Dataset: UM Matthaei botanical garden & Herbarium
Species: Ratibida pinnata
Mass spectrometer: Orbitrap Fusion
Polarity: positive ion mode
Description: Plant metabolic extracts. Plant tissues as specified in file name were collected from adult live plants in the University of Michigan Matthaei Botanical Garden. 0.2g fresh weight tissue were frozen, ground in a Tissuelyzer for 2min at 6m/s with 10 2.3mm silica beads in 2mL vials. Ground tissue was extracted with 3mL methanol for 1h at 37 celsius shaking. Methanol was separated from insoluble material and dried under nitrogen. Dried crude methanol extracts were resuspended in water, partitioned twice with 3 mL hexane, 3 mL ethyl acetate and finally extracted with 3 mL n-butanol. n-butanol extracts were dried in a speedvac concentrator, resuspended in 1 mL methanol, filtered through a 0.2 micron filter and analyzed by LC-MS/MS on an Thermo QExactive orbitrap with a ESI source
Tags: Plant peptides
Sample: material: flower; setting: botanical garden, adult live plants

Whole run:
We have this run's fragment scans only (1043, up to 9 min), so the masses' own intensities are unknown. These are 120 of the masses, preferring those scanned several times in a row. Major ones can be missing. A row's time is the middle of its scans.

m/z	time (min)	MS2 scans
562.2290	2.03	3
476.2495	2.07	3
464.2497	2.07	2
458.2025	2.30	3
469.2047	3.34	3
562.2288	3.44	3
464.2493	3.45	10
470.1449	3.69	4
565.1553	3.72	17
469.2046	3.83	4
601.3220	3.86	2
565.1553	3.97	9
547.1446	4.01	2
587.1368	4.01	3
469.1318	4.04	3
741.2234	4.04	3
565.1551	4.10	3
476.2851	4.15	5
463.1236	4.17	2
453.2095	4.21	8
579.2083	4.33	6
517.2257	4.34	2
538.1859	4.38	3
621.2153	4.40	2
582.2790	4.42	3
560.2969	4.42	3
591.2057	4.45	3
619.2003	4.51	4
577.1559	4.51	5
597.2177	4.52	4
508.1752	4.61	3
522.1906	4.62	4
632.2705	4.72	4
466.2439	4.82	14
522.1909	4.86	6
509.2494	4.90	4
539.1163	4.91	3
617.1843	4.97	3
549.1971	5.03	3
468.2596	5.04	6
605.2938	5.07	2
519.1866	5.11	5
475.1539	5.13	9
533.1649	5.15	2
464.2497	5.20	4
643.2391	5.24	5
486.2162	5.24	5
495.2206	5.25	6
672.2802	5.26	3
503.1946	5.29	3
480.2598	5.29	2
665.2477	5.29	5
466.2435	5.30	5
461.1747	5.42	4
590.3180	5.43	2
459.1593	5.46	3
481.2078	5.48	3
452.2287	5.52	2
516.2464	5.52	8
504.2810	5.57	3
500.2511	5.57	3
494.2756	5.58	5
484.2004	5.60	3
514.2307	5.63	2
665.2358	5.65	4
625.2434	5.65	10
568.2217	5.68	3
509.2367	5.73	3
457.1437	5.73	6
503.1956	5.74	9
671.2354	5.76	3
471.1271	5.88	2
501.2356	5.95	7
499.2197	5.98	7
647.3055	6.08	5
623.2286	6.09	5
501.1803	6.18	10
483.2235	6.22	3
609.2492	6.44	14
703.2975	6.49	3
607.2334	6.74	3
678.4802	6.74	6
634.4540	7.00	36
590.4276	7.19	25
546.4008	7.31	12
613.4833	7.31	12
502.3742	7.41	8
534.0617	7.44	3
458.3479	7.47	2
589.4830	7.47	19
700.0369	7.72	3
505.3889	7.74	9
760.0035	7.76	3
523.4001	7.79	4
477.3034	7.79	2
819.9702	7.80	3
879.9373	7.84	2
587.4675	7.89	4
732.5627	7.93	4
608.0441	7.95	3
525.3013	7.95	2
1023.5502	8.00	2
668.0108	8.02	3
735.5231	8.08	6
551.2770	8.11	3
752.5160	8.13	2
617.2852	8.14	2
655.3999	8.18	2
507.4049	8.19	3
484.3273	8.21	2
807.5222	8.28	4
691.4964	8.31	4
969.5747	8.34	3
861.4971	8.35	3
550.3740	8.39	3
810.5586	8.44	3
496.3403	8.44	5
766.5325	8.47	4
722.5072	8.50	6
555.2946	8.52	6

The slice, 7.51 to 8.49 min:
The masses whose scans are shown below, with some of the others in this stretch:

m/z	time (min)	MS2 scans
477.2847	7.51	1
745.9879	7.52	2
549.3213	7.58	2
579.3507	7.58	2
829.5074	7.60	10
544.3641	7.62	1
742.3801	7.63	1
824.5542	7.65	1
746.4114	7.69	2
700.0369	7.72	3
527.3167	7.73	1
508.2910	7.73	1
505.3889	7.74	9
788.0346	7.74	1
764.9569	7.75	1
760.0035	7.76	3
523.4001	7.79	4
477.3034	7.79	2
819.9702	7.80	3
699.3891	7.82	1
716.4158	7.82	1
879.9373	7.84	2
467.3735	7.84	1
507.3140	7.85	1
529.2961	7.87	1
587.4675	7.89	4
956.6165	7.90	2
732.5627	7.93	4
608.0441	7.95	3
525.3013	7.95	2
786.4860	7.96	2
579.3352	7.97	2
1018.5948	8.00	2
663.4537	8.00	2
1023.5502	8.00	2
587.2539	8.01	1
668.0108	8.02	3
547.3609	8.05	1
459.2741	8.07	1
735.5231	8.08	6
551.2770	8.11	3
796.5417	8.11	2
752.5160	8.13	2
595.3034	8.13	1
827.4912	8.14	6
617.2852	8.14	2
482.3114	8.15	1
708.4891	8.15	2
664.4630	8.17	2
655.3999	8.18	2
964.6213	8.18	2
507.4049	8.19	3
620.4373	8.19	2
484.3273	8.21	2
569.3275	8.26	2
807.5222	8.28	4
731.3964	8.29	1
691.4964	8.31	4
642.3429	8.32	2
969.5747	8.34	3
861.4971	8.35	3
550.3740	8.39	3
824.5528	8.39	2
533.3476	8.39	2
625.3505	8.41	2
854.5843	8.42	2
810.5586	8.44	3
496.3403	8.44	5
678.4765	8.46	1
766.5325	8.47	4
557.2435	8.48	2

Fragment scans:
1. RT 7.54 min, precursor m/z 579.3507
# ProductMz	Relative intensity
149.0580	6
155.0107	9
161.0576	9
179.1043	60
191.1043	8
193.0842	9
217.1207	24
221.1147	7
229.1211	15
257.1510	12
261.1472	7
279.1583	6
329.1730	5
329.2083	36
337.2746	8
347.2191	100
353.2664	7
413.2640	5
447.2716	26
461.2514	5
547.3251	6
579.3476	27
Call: Best ion formula, uncertain: C30H52NaO9+. This ion alone may not settle the call.
Fragment ions:
- 149.0580 C7H10NaO2+
- 161.0576 C8H10NaO2+
- 179.1043 C9H16NaO2+
- 191.1043 C10H16NaO2+
- 193.0842 C9H14NaO3+
- 217.1207 C12H18NaO2+
- 221.1147 C11H18NaO3+
- 229.1211 C13H18NaO2+
- 257.1510 C15H22NaO2+
- 261.1472 C14H22NaO3+
- 329.1730 C18H26NaO4+
- 329.2083 C19H30NaO3+
- 337.2746 C21H37O3+
- 347.2191 C19H32NaO4+
- 353.2664 C19H38NaO4+
- 447.2716 C24H40NaO6+ (C6H12O3 lost)
- 461.2514 C24H38NaO7+ (C6H14O2 lost)
- 547.3251 C29H48NaO8+ (CH4O lost)
- 579.3476 C30H52NaO9+ (precursor)

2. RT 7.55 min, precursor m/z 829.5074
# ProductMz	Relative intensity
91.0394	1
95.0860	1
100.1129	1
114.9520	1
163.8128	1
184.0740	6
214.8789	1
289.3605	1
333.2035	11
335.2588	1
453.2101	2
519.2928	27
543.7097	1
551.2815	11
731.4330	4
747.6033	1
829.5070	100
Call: Fragments with one fitting formula: 100.1129 C6H14N+, 95.0860 C7H11+. No formula scored well. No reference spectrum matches.

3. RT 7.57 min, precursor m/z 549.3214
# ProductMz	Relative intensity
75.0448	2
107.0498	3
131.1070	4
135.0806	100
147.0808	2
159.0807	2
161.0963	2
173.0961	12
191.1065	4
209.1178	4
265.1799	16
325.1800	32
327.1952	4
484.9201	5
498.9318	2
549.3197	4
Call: Best ion formula, uncertain: C32H46NaO6+. This ion alone may not settle the call.
Fragment ions:
- 135.0806 C9H11O+
- 173.0961 C12H13O+
- 191.1065 C12H15O2+
- 265.1799 C16H25O3+
- 325.1800 C21H25O3+
- 549.3197 C32H46NaO6+ (precursor)

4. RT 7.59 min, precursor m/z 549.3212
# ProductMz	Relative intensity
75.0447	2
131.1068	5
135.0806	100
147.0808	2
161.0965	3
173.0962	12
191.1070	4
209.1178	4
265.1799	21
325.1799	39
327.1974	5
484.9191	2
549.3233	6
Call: Best ion formula, uncertain: C32H46NaO6+. This ion alone may not settle the call.
Fragment ions:
- 131.1068 C7H15O2+
- 135.0806 C9H11O+
- 173.0962 C12H13O+
- 191.1070 C12H15O2+
- 265.1799 C16H25O3+
- 325.1799 C21H25O3+
- 327.1974 C21H27O3+
- 549.3233 C32H46NaO6+ (precursor)

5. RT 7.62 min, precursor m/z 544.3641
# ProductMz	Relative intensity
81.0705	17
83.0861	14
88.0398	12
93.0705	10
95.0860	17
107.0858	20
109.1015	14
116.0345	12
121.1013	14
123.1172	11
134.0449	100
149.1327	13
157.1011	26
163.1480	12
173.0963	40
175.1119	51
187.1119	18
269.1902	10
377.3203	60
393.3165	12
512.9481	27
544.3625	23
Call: Likely formula C32H49NO6 ([M+H]+, ion C32H50NO6+).
Fragment ions:
- 81.0705 C6H9+
- 83.0861 C6H11+
- 88.0398 C3H6NO2+
- 93.0705 C7H9+
- 95.0860 C7H11+
- 107.0858 C8H11+
- 109.1015 C8H13+
- 116.0345 C4H6NO3+
- 121.1013 C9H13+
- 123.1172 C9H15+
- 134.0449 C4H8NO4+
- 149.1327 C11H17+
- 157.1011 C12H13+
- 163.1480 C12H19+
- 173.0963 C12H13O+
- 175.1119 C12H15O+
- 187.1119 C13H15O+
- 269.1902 C19H25O+
- 377.3203 C28H41+ (C4H9NO6 lost)
- 393.3165 C28H41O+ (C4H9NO5 lost)
- 544.3625 C32H50NO6+ (precursor)

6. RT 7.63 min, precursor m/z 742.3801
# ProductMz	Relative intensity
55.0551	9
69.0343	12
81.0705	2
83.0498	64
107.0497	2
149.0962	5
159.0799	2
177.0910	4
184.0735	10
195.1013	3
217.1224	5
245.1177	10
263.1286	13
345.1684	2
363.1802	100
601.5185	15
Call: Fragments with one fitting formula: 83.0498 C5H7O+, 69.0343 C4H5O+. Formula candidates: C40H56NO12+ 0.30. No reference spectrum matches.

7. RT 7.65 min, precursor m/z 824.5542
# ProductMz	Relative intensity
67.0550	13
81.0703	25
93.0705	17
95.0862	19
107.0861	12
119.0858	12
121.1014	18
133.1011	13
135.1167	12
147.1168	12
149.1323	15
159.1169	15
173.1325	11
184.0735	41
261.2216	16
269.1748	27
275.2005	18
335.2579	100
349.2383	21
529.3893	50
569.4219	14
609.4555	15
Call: Fragments with one fitting formula: 173.1325 C13H17+, 159.1169 C12H15+, 149.1323 C11H17+, 147.1168 C11H15+, 135.1167 C10H15+, 133.1011 C10H13+, 121.1014 C9H13+, 119.0858 C9H11+, 107.0861 C8H11+, 95.0862 C7H11+, 93.0705 C7H9+, 81.0703 C6H9+, 67.0550 C5H7+. No formula scored well. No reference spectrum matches.

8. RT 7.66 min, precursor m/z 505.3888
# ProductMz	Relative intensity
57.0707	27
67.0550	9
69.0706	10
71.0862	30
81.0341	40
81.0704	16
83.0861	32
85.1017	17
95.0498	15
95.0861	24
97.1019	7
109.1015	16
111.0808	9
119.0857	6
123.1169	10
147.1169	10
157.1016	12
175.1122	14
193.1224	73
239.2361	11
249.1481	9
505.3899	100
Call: Ion formula C31H53O5+; adduct and structure open.
Fragment ions:
- 57.0707 C4H9+
- 67.0550 C5H7+
- 69.0706 C5H9+
- 71.0862 C5H11+
- 81.0341 C5H5O+
- 81.0704 C6H9+
- 83.0861 C6H11+
- 85.1017 C6H13+
- 95.0498 C6H7O+
- 95.0861 C7H11+
- 97.1019 C7H13+
- 109.1015 C8H13+
- 111.0808 C7H11O+
- 119.0857 C9H11+
- 123.1169 C9H15+
- 147.1169 C11H15+
- 157.1016 C12H13+
- 175.1122 C12H15O+
- 193.1224 C12H17O2+
- 239.2361 C16H31O+
- 249.1481 C15H21O3+
- 505.3899 C31H53O5+ (precursor)

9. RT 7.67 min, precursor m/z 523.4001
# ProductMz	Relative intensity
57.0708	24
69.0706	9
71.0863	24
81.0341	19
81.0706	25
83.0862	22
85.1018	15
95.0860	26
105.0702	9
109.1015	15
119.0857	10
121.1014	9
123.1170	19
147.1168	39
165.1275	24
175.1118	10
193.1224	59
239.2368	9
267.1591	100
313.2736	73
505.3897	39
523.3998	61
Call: Likely formula C31H54O6 ([M+H]+, ion C31H55O6+).
Fragment ions:
- 57.0708 C4H9+
- 69.0706 C5H9+
- 71.0863 C5H11+
- 81.0341 C5H5O+
- 81.0706 C6H9+
- 83.0862 C6H11+
- 85.1018 C6H13+
- 95.0860 C7H11+
- 105.0702 C8H9+
- 109.1015 C8H13+
- 119.0857 C9H11+
- 121.1014 C9H13+
- 123.1170 C9H15+
- 147.1168 C11H15+
- 165.1275 C11H17O+
- 175.1118 C12H15O+
- 193.1224 C12H17O2+
- 239.2368 C16H31O+
- 267.1591 C15H23O4+
- 313.2736 C19H37O3+
- 505.3897 C31H53O5+ (H2O lost)
- 523.3998 C31H55O6+ (precursor)

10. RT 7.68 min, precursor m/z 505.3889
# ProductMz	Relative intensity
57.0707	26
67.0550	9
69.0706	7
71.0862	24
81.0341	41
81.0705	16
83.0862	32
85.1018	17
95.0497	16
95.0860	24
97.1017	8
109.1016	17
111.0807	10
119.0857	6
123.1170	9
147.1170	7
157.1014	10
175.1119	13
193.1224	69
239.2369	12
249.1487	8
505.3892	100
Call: Elutes with scan 9, and together they fit one molecule, C31H54O6, as [M+H]+ there and [M+H-H2O]+ here. So this ion is probably C31H53O5+.
Fragment ions:
- 57.0707 C4H9+
- 67.0550 C5H7+
- 69.0706 C5H9+
- 71.0862 C5H11+
- 81.0341 C5H5O+
- 81.0705 C6H9+
- 83.0862 C6H11+
- 85.1018 C6H13+
- 95.0497 C6H7O+
- 95.0860 C7H11+
- 97.1017 C7H13+
- 109.1016 C8H13+
- 111.0807 C7H11O+
- 119.0857 C9H11+
- 123.1170 C9H15+
- 147.1170 C11H15+
- 157.1014 C12H13+
- 175.1119 C12H15O+
- 193.1224 C12H17O2+
- 239.2369 C16H31O+
- 249.1487 C15H21O3+
- 505.3892 C31H53O5+ (precursor)

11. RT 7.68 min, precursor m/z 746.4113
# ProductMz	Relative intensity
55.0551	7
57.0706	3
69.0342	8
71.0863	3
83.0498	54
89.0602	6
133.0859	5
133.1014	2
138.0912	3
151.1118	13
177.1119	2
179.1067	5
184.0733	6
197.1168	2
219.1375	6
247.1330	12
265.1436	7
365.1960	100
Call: Fragments with one fitting formula: 89.0602 C4H9O2+, 83.0498 C5H7O+, 69.0342 C4H5O+, 55.0551 C4H7+. Formula candidates: C40H60NO12+ 0.48. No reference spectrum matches.

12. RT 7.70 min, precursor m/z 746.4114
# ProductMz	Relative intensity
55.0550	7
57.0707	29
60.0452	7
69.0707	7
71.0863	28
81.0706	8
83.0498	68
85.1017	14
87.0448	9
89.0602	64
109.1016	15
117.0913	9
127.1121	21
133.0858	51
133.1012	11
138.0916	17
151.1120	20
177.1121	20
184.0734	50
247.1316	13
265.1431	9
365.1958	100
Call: Fragments with one fitting formula: 151.1120 C10H15O+, 138.0916 C8H12NO+, 133.1012 C10H13+, 127.1121 C8H15O+, 117.0913 C6H13O2+, 109.1016 C8H13+, 89.0602 C4H9O2+, 87.0448 C4H7O2+, 85.1017 C6H13+, 83.0498 C5H7O+, 81.0706 C6H9+, 71.0863 C5H11+, 69.0707 C5H9+, 60.0452 C2H6NO+, 57.0707 C4H9+, 55.0550 C4H7+. Often a marker: 89.0602 (polyethylene glycol unit); isomers are possible. Formula candidates: C40H60NO12+ 0.50. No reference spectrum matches.

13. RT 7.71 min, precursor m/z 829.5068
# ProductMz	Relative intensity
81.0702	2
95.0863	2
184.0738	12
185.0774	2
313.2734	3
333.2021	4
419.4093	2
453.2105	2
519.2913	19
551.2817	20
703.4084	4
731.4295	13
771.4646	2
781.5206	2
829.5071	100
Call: Fragments with one fitting formula: 95.0863 C7H11+, 81.0702 C6H9+. No formula scored well. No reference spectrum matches.

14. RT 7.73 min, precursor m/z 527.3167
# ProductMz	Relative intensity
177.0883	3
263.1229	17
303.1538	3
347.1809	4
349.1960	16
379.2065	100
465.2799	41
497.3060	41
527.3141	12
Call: Neutral losses: CH2O to 497.3060. No formula scored well. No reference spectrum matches.

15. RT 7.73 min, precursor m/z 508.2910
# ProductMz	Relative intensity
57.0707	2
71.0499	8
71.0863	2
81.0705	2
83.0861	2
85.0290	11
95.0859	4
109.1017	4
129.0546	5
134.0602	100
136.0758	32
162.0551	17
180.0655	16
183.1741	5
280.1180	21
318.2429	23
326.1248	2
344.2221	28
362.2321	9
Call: Likely formula C27H41NO8 ([M+H]+, ion C27H42NO8+).
Fragment ions:
- 71.0499 C4H7O+
- 85.0290 C4H5O2+
- 129.0546 C6H9O3+
- 134.0602 C8H8NO+
- 136.0758 C8H10NO+
- 162.0551 C9H8NO2+
- 180.0655 C9H10NO3+
- 183.1741 C12H23O+
- 280.1180 C14H18NO5+
- 318.2429 C20H32NO2+ (C7H10O6 lost)
- 344.2221 C21H30NO3+ (C6H12O5 lost)
- 362.2321 C21H32NO4+ (C6H10O4 lost)
Candidates for C27H41NO8 [M+H]+, with the chance of each:
- 19% CCCCCCCCCCCC(=O)NC(=Cc1ccc(OC2OC(C)C(O)C(O)C2O)cc1)C(=O)O (in silico)
- 81% none of these

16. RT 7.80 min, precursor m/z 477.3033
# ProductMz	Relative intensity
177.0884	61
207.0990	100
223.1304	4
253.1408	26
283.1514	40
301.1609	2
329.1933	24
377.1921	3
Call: No formula scored well. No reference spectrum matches.

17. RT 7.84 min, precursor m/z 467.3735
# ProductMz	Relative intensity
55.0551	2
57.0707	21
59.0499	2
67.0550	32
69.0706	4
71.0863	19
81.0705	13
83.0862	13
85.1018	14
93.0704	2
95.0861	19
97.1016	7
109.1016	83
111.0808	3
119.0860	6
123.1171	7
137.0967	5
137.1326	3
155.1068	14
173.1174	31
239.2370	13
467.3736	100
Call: Best ion formula, uncertain: C28H51O5+.
Fragment ions:
- 57.0707 C4H9+
- 67.0550 C5H7+
- 69.0706 C5H9+
- 71.0863 C5H11+
- 81.0705 C6H9+
- 83.0862 C6H11+
- 85.1018 C6H13+
- 95.0861 C7H11+
- 97.1016 C7H13+
- 109.1016 C8H13+
- 119.0860 C9H11+
- 123.1171 C9H15+
- 137.0967 C9H13O+
- 155.1068 C9H15O2+
- 173.1174 C9H17O3+
- 239.2370 C16H31O+
- 467.3736 C28H51O5+ (precursor)

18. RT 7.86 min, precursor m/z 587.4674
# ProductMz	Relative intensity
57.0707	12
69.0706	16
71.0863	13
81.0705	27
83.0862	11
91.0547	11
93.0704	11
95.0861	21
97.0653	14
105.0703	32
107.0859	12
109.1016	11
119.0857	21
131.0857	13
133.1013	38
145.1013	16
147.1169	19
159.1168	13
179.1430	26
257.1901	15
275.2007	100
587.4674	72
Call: Ion formula C37H63O5+; adduct and structure open.
Fragment ions:
- 57.0707 C4H9+
- 69.0706 C5H9+
- 71.0863 C5H11+
- 81.0705 C6H9+
- 83.0862 C6H11+
- 91.0547 C7H7+
- 93.0704 C7H9+
- 95.0861 C7H11+
- 97.0653 C6H9O+
- 105.0703 C8H9+
- 107.0859 C8H11+
- 109.1016 C8H13+
- 119.0857 C9H11+
- 131.0857 C10H11+
- 133.1013 C10H13+
- 145.1013 C11H13+
- 147.1169 C11H15+
- 159.1168 C12H15+
- 179.1430 C12H19O+
- 257.1901 C18H25O+
- 275.2007 C18H27O2+
- 587.4674 C37H63O5+ (precursor)

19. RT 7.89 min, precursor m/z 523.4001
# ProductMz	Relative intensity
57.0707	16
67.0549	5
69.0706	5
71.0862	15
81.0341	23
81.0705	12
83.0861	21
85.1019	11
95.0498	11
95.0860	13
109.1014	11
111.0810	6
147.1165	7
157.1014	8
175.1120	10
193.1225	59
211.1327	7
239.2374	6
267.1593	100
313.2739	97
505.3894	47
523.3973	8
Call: Likely formula C31H54O6 ([M+H]+, ion C31H55O6+).
Fragment ions:
- 57.0707 C4H9+
- 67.0549 C5H7+
- 69.0706 C5H9+
- 71.0862 C5H11+
- 81.0341 C5H5O+
- 81.0705 C6H9+
- 83.0861 C6H11+
- 85.1019 C6H13+
- 95.0498 C6H7O+
- 95.0860 C7H11+
- 109.1014 C8H13+
- 111.0810 C7H11O+
- 147.1165 C11H15+
- 157.1014 C12H13+
- 175.1120 C12H15O+
- 193.1225 C12H17O2+
- 211.1327 C12H19O3+
- 239.2374 C16H31O+
- 267.1593 C15H23O4+
- 313.2739 C19H37O3+
- 505.3894 C31H53O5+ (H2O lost)
- 523.3973 C31H55O6+ (precursor)

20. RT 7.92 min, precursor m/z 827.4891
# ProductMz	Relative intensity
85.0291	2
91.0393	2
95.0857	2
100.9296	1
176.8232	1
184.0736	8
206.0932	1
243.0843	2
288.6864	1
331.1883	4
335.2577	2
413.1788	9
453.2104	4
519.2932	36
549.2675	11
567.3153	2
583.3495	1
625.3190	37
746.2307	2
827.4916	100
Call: Best ion formula, uncertain: C45H72NaO12+. This ion alone may not settle the call.
Fragment ions:
- 85.0291 C4H5O2+
- 91.0393 C3H7O3+
- 95.0857 C7H11+
- 243.0843 C9H16NaO6+
- 331.1883 C18H28NaO4+
- 625.3190 C30H50NaO12+
- 827.4916 C45H72NaO12+ (precursor)

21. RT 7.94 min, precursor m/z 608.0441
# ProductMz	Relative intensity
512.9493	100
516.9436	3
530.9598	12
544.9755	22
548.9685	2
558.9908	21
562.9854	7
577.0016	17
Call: Likely inorganic or metal-containing ion.

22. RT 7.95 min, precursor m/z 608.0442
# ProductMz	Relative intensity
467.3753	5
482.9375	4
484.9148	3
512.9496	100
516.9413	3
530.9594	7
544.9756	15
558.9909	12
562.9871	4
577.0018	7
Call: Likely inorganic or metal-containing ion.

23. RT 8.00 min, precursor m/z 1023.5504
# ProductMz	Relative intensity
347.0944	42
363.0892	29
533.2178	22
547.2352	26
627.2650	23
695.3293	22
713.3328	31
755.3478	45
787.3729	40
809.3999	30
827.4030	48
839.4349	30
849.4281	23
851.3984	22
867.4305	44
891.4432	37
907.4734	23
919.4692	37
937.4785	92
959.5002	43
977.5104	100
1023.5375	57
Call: Neutral losses: C2H6O to 977.5104. No formula scored well. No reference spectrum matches.

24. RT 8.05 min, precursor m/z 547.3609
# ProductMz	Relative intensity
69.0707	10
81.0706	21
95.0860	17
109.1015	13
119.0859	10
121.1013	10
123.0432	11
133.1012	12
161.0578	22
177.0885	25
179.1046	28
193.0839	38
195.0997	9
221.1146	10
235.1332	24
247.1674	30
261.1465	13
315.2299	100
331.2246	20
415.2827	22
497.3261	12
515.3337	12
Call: Best ion formula, uncertain: C30H52NaO7+.
Fragment ions:
- 69.0707 C5H9+
- 81.0706 C6H9+
- 95.0860 C7H11+
- 109.1015 C8H13+
- 119.0859 C9H11+
- 121.1013 C9H13+
- 123.0432 C7H7O2+
- 133.1012 C10H13+
- 161.0578 C8H10NaO2+
- 177.0885 C9H14NaO2+
- 179.1046 C9H16NaO2+
- 193.0839 C9H14NaO3+
- 195.0997 C9H16NaO3+
- 221.1146 C11H18NaO3+
- 235.1332 C14H19O3+
- 247.1674 C14H24NaO2+
- 261.1465 C14H22NaO3+
- 315.2299 C19H32NaO2+
- 331.2246 C19H32NaO3+
- 415.2827 C24H40NaO4+ (C6H12O3 lost)
- 515.3337 C29H48NaO6+ (CH4O lost)

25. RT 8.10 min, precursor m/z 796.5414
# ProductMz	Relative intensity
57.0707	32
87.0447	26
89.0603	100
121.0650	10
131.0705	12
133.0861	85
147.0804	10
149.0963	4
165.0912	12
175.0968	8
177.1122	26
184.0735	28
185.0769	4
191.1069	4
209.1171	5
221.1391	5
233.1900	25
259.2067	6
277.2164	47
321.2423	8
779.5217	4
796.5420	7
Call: Likely formula C40H74O14 ([M+NH4]+, ion C40H78NO14+). Likely class: Benzene and substituted derivatives.
Fragment ions:
- 57.0707 C4H9+
- 87.0447 C4H7O2+
- 89.0603 C4H9O2+
- 121.0650 C8H9O+
- 131.0705 C6H11O3+
- 133.0861 C6H13O3+
- 147.0804 C10H11O+
- 165.0912 C10H13O2+
- 175.0968 C8H15O4+
- 177.1122 C8H17O4+
- 191.1069 C12H15O2+
- 209.1171 C12H17O3+
- 221.1391 C10H21O5+
- 233.1900 C16H25O+
- 259.2067 C18H27O+
- 277.2164 C18H29O2+
- 321.2423 C20H33O3+
- 796.5420 C40H78NO14+ (precursor)
Candidates for C40H74O14 [M+NH4]+, with the chance of each:
- 48% Triton X-100.13, CC(C)(C)CC(C)(C)c1ccc(OCCOCCOCCOCCOCCOCCOCCOCCOCCOCCOCCOCCOCCO)cc1
- 15% CCCCCCCCc1ccc(OCCOCCOCCOCCOCCOCCOCCOCCOCCOCCOCCOCCOCCO)cc1
- 37% none of these

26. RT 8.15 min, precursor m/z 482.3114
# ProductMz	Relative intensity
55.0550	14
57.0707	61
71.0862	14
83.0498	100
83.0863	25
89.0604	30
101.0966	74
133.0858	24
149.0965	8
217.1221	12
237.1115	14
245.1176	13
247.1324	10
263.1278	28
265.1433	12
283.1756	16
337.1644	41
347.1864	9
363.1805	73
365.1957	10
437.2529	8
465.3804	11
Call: Formula candidates: C26H44NO7+ 0.74. If C26H44NO7+: fragment formulas: 437.2529 C24H37O7+, 365.1957 C20H29O6+, 337.1644 C18H25O6+, 283.1756 C12H27O7+, 265.1433 C15H21O4+, 263.1278 C15H19O4+, 247.1324 C15H19O3+, 245.1176 C15H17O3+, 237.1115 C13H17O4+, 217.1221 C14H17O2+, 149.0965 C10H13O+, 101.0966 C6H13O+, 83.0863 C6H11+, 83.0498 C5H7O+, 71.0862 C5H11+, 57.0707 C4H9+, 55.0550 C4H7+. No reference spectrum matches.

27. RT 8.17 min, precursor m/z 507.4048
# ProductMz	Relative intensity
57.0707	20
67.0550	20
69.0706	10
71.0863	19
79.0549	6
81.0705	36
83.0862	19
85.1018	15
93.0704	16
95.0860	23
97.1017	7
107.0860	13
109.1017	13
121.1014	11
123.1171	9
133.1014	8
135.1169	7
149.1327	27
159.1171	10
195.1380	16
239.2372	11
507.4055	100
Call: Ion formula C31H55O5+; adduct and structure open.
Fragment ions:
- 57.0707 C4H9+
- 67.0550 C5H7+
- 69.0706 C5H9+
- 71.0863 C5H11+
- 79.0549 C6H7+
- 81.0705 C6H9+
- 83.0862 C6H11+
- 85.1018 C6H13+
- 93.0704 C7H9+
- 95.0860 C7H11+
- 97.1017 C7H13+
- 107.0860 C8H11+
- 109.1017 C8H13+
- 121.1014 C9H13+
- 123.1171 C9H15+
- 133.1014 C10H13+
- 135.1169 C10H15+
- 149.1327 C11H17+
- 159.1171 C12H15+
- 195.1380 C12H19O2+
- 239.2372 C16H31O+
- 507.4055 C31H55O5+ (precursor)

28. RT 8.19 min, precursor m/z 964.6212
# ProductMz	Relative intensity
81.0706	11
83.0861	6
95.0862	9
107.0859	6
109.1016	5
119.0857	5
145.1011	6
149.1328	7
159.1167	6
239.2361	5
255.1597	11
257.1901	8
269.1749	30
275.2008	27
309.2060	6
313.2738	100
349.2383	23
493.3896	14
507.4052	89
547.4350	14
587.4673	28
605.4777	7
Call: Fragments with one fitting formula: 159.1167 C12H15+, 149.1328 C11H17+, 145.1011 C11H13+, 119.0857 C9H11+, 109.1016 C8H13+, 107.0859 C8H11+, 95.0862 C7H11+, 83.0861 C6H11+, 81.0706 C6H9+. No formula scored well. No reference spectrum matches.

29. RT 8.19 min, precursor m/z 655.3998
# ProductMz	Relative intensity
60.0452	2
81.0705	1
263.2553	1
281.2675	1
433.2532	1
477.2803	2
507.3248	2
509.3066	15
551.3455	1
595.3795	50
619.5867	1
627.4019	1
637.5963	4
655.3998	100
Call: Best ion formula, uncertain: C38H51N6O4+. This ion alone may not settle the call.

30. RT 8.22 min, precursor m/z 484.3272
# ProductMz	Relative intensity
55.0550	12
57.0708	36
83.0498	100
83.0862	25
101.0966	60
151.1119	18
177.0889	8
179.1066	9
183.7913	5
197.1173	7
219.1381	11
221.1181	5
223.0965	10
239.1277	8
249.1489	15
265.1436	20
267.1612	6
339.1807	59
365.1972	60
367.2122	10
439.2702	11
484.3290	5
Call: Neutral losses: C2H7N to 439.2702. Fragments with one fitting formula: 151.1119 C10H15O+, 101.0966 C6H13O+, 83.0862 C6H11+, 83.0498 C5H7O+, 55.0550 C4H7+. No formula scored well. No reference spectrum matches.

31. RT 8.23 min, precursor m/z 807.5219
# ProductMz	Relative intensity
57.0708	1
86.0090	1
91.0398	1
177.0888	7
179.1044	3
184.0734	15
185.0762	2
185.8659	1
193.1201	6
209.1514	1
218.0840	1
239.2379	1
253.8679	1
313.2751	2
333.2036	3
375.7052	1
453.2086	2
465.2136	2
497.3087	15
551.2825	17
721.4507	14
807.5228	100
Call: Fragments with one fitting formula: 91.0398 C3H7O3+, 57.0708 C4H9+. No formula scored well. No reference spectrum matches.

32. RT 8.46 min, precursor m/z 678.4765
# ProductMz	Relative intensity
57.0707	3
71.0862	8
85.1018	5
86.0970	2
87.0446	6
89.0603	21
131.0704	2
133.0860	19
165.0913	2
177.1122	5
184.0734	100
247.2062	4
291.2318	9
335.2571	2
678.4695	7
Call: Fragments with one fitting formula: 133.0860 C6H13O3+, 89.0603 C4H9O2+, 87.0446 C4H7O2+, 85.1018 C6H13+, 71.0862 C5H11+. Often a marker: 133.0860 (polyethylene glycol unit), 89.0603 (polyethylene glycol unit); isomers are possible. No formula scored well. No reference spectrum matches.

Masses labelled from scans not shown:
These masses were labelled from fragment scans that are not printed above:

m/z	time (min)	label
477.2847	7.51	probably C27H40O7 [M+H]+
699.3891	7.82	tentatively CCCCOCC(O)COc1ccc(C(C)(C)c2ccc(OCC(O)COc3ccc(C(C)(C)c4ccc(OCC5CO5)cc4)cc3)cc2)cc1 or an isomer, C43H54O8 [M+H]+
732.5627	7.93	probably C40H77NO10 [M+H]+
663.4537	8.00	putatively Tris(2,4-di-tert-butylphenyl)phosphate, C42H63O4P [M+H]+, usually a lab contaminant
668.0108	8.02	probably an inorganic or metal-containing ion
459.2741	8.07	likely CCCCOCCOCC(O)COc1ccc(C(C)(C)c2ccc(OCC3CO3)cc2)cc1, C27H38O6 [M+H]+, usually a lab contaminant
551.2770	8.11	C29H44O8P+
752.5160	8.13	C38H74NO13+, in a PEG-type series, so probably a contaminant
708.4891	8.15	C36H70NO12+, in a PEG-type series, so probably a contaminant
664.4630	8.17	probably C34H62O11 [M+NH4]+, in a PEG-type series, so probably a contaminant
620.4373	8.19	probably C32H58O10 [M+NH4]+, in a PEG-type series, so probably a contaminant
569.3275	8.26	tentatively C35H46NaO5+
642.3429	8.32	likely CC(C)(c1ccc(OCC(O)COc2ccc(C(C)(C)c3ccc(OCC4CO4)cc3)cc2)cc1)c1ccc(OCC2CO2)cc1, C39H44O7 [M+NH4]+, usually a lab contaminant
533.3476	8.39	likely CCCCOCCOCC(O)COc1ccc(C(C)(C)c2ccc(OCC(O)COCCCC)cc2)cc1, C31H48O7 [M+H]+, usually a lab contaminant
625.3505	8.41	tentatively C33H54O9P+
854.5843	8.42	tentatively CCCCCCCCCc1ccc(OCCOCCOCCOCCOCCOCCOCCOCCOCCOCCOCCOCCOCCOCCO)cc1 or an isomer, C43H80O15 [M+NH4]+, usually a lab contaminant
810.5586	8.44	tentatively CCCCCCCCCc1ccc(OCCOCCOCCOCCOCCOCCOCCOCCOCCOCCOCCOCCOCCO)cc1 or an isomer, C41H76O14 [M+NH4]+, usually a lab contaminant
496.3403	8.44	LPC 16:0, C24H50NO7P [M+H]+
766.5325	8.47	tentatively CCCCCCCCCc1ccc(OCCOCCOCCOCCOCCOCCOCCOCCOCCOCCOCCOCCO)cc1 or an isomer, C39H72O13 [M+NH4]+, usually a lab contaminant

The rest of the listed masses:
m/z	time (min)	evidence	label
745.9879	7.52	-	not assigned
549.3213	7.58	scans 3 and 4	tentatively C32H46NaO6+
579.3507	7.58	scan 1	tentatively C30H52NaO9+
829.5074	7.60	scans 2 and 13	not assigned
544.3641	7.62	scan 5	probably C32H49NO6 [M+H]+
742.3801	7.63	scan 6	not assigned
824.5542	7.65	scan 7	not assigned
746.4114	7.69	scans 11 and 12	not assigned
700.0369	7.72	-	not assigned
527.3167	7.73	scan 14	not assigned
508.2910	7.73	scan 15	probably C27H41NO8 [M+H]+
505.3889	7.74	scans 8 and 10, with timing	probably [M+H-H2O]+ of the molecule that gives 523.4001 (C31H54O6)
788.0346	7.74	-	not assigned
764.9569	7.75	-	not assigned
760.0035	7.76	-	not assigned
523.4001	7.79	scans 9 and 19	probably C31H54O6 [M+H]+
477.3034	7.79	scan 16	not assigned
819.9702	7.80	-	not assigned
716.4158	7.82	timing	probably [M+NH4]+ of the molecule that gives 699.3891 (C43H54O8)
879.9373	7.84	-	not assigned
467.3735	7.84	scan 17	tentatively C28H51O5+
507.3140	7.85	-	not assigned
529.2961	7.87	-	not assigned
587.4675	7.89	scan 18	C37H63O5+
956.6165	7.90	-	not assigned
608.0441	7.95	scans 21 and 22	probably an inorganic or metal-containing ion
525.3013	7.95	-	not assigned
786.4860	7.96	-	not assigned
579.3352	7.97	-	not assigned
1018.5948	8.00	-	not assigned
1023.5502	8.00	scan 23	not assigned
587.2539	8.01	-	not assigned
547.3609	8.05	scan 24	tentatively C30H52NaO7+
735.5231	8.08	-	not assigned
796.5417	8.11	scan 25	probably C40H74O14 [M+NH4]+, in a PEG-type series, so probably a contaminant
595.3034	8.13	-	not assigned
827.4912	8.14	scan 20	tentatively C45H72NaO12+
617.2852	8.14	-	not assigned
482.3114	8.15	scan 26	not assigned
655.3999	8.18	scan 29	tentatively C38H51N6O4+
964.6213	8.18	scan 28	not assigned
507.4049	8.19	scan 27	C31H55O5+
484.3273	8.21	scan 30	not assigned
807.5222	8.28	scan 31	not assigned
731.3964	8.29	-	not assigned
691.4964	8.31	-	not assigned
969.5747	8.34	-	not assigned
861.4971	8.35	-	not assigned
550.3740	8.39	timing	probably [M+NH4]+ of the molecule that gives 533.3476 (C31H48O7), usually a lab contaminant
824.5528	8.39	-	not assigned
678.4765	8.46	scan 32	not assigned
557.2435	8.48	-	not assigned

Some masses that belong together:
- At 7.79 min, 2 masses probably come from one molecule, C31H54O6: 523.4001 [M+H]+ and 505.3889 [M+H-H2O]+.
- At 7.82 min, 2 masses probably come from one molecule, tentatively CCCCOCC(O)COc1ccc(C(C)(C)c2ccc(OCC(O)COc3ccc(C(C)(C)c4ccc(OCC5CO5)cc4)cc3)cc2)cc1 or an isomer (C43H54O8): 699.3891 [M+H]+ and 716.4158 [M+NH4]+.
- At 8.39 min, 2 masses probably come from one molecule, likely CCCCOCCOCC(O)COc1ccc(C(C)(C)c2ccc(OCC(O)COCCCC)cc2)cc1 (C31H48O7), usually a lab contaminant: 533.3476 [M+H]+ and 550.3740 [M+NH4]+.